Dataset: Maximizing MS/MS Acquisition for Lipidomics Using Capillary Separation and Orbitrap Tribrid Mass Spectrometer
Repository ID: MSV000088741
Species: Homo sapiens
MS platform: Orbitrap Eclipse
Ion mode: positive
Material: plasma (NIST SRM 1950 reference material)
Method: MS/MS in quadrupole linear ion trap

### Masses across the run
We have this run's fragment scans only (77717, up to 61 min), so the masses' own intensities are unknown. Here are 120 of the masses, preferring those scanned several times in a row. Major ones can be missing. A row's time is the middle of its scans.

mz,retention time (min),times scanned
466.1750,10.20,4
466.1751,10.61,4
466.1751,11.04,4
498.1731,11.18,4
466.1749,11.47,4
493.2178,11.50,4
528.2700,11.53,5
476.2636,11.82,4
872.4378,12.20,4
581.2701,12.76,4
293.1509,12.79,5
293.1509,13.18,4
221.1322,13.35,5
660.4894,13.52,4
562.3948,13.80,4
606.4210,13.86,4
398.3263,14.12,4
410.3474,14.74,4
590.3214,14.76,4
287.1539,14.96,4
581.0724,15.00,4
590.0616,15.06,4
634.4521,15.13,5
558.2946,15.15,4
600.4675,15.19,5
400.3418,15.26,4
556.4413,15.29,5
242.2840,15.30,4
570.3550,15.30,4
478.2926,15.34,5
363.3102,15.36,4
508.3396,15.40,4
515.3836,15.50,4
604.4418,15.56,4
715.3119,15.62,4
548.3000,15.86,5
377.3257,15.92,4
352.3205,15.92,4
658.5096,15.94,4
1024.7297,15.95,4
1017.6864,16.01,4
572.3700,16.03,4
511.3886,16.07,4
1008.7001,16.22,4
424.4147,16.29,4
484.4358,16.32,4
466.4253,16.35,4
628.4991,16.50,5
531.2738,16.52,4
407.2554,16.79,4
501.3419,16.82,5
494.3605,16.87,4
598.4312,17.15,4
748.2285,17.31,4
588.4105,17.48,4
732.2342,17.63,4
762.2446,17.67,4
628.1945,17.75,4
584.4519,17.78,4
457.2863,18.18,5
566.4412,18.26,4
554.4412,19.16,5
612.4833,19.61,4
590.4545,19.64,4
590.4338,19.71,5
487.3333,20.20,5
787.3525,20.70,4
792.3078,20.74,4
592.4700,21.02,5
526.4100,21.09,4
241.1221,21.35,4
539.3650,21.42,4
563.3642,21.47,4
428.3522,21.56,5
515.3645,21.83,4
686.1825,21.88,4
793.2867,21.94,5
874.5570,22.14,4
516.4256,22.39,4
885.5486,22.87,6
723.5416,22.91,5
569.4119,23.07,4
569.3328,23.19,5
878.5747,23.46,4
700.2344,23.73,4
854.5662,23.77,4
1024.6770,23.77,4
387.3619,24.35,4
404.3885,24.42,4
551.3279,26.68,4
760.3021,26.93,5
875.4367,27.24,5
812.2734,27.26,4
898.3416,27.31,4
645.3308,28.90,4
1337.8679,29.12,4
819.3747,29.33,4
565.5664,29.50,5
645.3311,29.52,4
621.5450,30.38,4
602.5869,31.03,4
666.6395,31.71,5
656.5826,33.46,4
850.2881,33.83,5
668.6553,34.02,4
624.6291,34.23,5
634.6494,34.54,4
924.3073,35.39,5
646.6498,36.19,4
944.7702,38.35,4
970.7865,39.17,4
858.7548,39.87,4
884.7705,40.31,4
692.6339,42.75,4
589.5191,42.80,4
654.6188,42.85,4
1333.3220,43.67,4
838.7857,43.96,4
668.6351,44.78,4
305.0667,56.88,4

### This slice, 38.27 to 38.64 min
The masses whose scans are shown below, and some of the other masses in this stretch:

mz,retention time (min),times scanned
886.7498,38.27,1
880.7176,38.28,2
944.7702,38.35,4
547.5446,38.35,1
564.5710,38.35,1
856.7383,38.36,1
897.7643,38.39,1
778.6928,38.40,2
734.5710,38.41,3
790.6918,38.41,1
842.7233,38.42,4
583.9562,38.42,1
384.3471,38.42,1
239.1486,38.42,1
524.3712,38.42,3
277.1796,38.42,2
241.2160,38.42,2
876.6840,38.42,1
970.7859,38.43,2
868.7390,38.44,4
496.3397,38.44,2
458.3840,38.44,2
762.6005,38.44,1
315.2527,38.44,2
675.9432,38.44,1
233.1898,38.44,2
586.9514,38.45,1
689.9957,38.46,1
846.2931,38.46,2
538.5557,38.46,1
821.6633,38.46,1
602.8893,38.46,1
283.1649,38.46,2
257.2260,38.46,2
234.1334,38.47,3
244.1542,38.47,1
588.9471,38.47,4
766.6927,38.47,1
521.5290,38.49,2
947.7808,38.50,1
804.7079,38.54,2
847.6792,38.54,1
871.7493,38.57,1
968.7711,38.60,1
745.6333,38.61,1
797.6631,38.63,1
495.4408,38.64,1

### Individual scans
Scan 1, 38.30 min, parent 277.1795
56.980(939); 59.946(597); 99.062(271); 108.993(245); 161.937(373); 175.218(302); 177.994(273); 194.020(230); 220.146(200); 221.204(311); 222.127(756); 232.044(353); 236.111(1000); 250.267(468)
Ion formula probably C17H25O3+. Another ion of the same compound would help confirm this. Some main peaks are unassigned, so the spectrum may be mixed.

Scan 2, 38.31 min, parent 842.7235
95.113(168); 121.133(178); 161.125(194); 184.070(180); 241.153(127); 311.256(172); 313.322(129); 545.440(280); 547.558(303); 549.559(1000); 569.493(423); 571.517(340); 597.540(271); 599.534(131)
Ion formula C53H96NO6+; adduct and structure open.

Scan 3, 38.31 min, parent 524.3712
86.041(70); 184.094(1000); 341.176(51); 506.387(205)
Ion formula C26H55NO7P+; adduct and structure open. This scan alone may not settle the call.

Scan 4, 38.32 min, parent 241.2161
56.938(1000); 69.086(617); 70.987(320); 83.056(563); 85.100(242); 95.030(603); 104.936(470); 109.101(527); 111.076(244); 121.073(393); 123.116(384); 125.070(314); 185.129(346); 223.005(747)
Ion formula probably C15H29O2+. Some main peaks are unassigned, so the spectrum may be mixed.

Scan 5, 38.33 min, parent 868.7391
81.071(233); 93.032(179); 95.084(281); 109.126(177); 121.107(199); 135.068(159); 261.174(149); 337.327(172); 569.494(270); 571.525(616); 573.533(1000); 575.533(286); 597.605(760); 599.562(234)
Ion formula C55H98NO6+; adduct and structure open.

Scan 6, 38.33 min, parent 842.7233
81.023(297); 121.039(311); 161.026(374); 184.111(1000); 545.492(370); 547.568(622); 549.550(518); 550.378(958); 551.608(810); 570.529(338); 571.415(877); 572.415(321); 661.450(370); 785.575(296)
Ion formula C53H96NO6+; adduct and structure open. Some main peaks are unassigned, so the spectrum may be mixed.

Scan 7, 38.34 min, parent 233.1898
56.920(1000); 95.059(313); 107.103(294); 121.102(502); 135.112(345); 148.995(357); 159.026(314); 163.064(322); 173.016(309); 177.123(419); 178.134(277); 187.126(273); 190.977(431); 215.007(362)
C16H25O+; most likely C16H24O as [M+H]+. No structure assigned. Some main peaks are unassigned, so the spectrum may be mixed.

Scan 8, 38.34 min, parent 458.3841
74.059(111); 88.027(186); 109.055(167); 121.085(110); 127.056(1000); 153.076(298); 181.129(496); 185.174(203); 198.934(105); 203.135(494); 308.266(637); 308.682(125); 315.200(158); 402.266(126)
Formula: undetermined. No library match.

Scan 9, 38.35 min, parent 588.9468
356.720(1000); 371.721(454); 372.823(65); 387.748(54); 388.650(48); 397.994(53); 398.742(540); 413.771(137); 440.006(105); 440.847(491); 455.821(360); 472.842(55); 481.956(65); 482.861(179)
Reads as inorganic or metal-containing ion.

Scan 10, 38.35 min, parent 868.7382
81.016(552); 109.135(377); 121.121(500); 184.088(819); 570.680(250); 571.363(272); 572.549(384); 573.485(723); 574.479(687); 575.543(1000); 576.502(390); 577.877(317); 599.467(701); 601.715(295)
Ion formula C55H98NO6+; adduct and structure open.

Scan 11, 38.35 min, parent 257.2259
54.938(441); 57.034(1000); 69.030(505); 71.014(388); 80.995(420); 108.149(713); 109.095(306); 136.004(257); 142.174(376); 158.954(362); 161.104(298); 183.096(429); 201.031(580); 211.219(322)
Neutral losses: CH2O2 to 211.219. Formula: undetermined. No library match.

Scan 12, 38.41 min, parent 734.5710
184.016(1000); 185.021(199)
Ion formula probably C40H81NO8P+.
Peak formulas, by exact mass: 184.016 = C7H7NO3P+

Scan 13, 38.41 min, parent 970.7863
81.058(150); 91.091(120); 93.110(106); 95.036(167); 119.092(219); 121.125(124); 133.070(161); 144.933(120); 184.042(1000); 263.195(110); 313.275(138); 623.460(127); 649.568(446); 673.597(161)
Ion formula probably C63H104NO6+.

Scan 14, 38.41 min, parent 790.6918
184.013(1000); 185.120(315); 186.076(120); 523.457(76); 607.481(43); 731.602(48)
Ion formula probably C49H92NO6+. This scan alone may not settle the call. Some main peaks are unassigned, so the spectrum may be mixed.

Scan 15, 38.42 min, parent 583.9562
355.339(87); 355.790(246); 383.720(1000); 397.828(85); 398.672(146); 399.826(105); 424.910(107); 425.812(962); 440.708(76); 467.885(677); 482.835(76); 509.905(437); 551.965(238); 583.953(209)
Reads as inorganic or metal-containing ion.

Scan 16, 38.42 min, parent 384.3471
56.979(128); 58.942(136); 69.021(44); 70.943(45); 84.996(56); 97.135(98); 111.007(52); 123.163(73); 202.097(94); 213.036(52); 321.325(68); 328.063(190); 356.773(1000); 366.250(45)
Ion formula probably C23H46NO3+. Some main peaks are unassigned, so the spectrum may be mixed.

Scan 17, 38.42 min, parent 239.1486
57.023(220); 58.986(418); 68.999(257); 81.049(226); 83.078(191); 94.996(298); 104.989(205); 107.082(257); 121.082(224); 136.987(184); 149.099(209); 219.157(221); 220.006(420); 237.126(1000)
Formula: undetermined. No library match.

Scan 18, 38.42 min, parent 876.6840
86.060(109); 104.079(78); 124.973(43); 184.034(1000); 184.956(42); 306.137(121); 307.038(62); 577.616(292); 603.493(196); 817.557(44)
Ion formula probably C52H95NO7P+. This scan alone may not settle the call. Some main peaks are unassigned, so the spectrum may be mixed.

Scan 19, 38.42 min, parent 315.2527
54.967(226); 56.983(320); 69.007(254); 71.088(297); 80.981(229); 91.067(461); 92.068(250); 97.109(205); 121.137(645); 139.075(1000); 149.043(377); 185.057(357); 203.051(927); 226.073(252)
Ion formula probably C18H35O4+. Some main peaks are unassigned, so the spectrum may be mixed.

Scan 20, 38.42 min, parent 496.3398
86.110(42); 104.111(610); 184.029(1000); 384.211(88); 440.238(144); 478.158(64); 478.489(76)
Ion formula C24H51NO7P+; adduct and structure open.

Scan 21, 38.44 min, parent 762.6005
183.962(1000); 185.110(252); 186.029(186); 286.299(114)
Ion formula probably C42H85NO8P+.

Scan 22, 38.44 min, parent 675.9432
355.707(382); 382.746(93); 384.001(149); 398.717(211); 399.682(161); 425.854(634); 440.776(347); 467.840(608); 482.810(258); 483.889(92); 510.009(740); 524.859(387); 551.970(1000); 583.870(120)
Reads as inorganic or metal-containing ion.

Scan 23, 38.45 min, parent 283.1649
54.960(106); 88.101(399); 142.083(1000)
Ion formula probably C14H23N2O4+. This scan alone may not settle the call. Some main peaks are unassigned, so the spectrum may be mixed.

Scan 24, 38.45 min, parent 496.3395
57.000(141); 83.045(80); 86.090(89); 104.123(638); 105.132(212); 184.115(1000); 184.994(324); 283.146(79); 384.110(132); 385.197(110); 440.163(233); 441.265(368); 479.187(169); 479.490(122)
Ion formula probably C24H51NO7P+. This scan alone may not settle the call. Some main peaks are unassigned, so the spectrum may be mixed.

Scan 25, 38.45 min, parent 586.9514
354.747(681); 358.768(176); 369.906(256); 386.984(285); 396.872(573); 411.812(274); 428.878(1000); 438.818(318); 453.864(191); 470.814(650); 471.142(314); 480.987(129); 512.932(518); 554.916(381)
Reads as inorganic or metal-containing ion.

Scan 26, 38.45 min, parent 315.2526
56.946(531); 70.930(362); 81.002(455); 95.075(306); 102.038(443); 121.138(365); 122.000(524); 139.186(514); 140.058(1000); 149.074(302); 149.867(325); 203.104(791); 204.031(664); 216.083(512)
Ion formula probably C18H35O4+. This scan alone may not settle the call. Some main peaks are unassigned, so the spectrum may be mixed.

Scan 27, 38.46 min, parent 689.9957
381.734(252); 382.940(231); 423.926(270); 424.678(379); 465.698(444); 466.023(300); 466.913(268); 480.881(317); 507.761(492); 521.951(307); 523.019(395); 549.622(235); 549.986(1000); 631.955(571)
Reads as inorganic or metal-containing ion.

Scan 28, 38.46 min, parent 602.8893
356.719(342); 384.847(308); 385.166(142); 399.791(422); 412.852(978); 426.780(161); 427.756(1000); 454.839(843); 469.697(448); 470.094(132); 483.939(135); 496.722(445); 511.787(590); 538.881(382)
Reads as inorganic or metal-containing ion.

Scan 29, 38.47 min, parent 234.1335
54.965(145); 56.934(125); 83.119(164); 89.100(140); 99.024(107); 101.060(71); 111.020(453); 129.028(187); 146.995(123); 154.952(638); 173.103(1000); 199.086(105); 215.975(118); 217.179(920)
Formula: undetermined. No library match.

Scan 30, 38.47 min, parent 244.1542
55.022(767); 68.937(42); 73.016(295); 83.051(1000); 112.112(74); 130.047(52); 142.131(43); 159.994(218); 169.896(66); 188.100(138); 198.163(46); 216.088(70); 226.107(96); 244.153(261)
Ion formula probably C12H22NO4+. Some main peaks are unassigned, so the spectrum may be mixed.

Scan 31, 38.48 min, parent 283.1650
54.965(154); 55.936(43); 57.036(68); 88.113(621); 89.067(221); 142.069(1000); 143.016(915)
Ion formula probably C14H23N2O4+. This scan alone may not settle the call. Some main peaks are unassigned, so the spectrum may be mixed.

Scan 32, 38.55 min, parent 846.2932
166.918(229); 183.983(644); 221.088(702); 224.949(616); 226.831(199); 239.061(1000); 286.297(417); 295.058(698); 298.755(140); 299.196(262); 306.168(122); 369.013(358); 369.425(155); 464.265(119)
Formula: undetermined. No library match.

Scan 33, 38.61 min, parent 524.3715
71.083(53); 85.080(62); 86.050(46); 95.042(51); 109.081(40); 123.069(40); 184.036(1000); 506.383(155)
Ion formula probably C26H55NO7P+. Class: Glycerophospholipids.
Peak formulas, by exact mass: 184.036 = C4H11NO5P+

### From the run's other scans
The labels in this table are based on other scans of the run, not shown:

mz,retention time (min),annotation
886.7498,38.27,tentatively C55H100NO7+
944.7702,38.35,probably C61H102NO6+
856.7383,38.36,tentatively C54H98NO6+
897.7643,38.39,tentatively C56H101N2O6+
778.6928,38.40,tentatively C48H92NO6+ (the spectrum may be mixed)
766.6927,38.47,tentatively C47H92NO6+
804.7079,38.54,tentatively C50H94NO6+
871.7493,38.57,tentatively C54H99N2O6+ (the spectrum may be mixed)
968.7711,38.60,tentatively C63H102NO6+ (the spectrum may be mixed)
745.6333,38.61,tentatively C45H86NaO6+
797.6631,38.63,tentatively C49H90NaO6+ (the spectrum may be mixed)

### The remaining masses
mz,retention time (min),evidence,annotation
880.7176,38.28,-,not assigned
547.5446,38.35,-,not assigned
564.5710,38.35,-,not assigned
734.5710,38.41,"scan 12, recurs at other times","tentatively C40H81NO8P+ (perhaps background, or a peak's tail)"
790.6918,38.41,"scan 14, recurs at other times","tentatively C49H92NO6+ (the spectrum may be mixed) (perhaps background, or a peak's tail)"
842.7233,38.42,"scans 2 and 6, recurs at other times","probably C53H96NO6+ (perhaps background, or a peak's tail)"
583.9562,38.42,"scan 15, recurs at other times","probably an inorganic or metal-containing ion (perhaps background, or a peak's tail)"
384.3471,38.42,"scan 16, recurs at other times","tentatively C23H46NO3+ (the spectrum may be mixed) (perhaps background, or a peak's tail)"
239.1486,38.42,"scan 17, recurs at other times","not assigned (perhaps background, or a peak's tail)"
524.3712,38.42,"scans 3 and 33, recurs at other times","probably C26H55NO7P+ (perhaps background, or a peak's tail)"
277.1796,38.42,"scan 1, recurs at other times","tentatively C17H25O3+ (the spectrum may be mixed) (perhaps background, or a peak's tail)"
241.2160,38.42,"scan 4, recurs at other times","tentatively C15H29O2+ (the spectrum may be mixed) (perhaps background, or a peak's tail)"
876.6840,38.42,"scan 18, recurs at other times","tentatively C52H95NO7P+ (the spectrum may be mixed) (perhaps background, or a peak's tail)"
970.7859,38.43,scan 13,tentatively C63H104NO6+
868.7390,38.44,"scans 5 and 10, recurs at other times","probably C55H98NO6+ (perhaps background, or a peak's tail)"
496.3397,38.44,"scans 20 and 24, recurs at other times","probably C24H51NO7P+ (perhaps background, or a peak's tail)"
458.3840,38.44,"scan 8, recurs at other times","not assigned (perhaps background, or a peak's tail)"
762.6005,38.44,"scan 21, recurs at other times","tentatively C42H85NO8P+ (perhaps background, or a peak's tail)"
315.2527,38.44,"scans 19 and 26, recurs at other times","tentatively C18H35O4+ (the spectrum may be mixed) (perhaps background, or a peak's tail)"
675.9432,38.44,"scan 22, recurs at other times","probably an inorganic or metal-containing ion (perhaps background, or a peak's tail)"
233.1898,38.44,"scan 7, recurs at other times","probably C16H24O [M+H]+ (the spectrum may be mixed) (perhaps background, or a peak's tail)"
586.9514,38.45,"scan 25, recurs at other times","probably an inorganic or metal-containing ion (perhaps background, or a peak's tail)"
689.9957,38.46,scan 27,probably an inorganic or metal-containing ion
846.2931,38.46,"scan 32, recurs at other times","not assigned (perhaps background, or a peak's tail)"
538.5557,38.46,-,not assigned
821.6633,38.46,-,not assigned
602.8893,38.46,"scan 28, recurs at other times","probably an inorganic or metal-containing ion (perhaps background, or a peak's tail)"
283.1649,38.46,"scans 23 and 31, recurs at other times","tentatively C14H23N2O4+ (the spectrum may be mixed) (perhaps background, or a peak's tail)"
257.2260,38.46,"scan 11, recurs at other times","not assigned (perhaps background, or a peak's tail)"
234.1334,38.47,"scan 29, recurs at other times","not assigned (perhaps background, or a peak's tail)"
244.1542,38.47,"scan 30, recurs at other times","tentatively C12H22NO4+ (the spectrum may be mixed) (perhaps background, or a peak's tail)"
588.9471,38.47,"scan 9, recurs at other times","probably an inorganic or metal-containing ion (perhaps background, or a peak's tail)"
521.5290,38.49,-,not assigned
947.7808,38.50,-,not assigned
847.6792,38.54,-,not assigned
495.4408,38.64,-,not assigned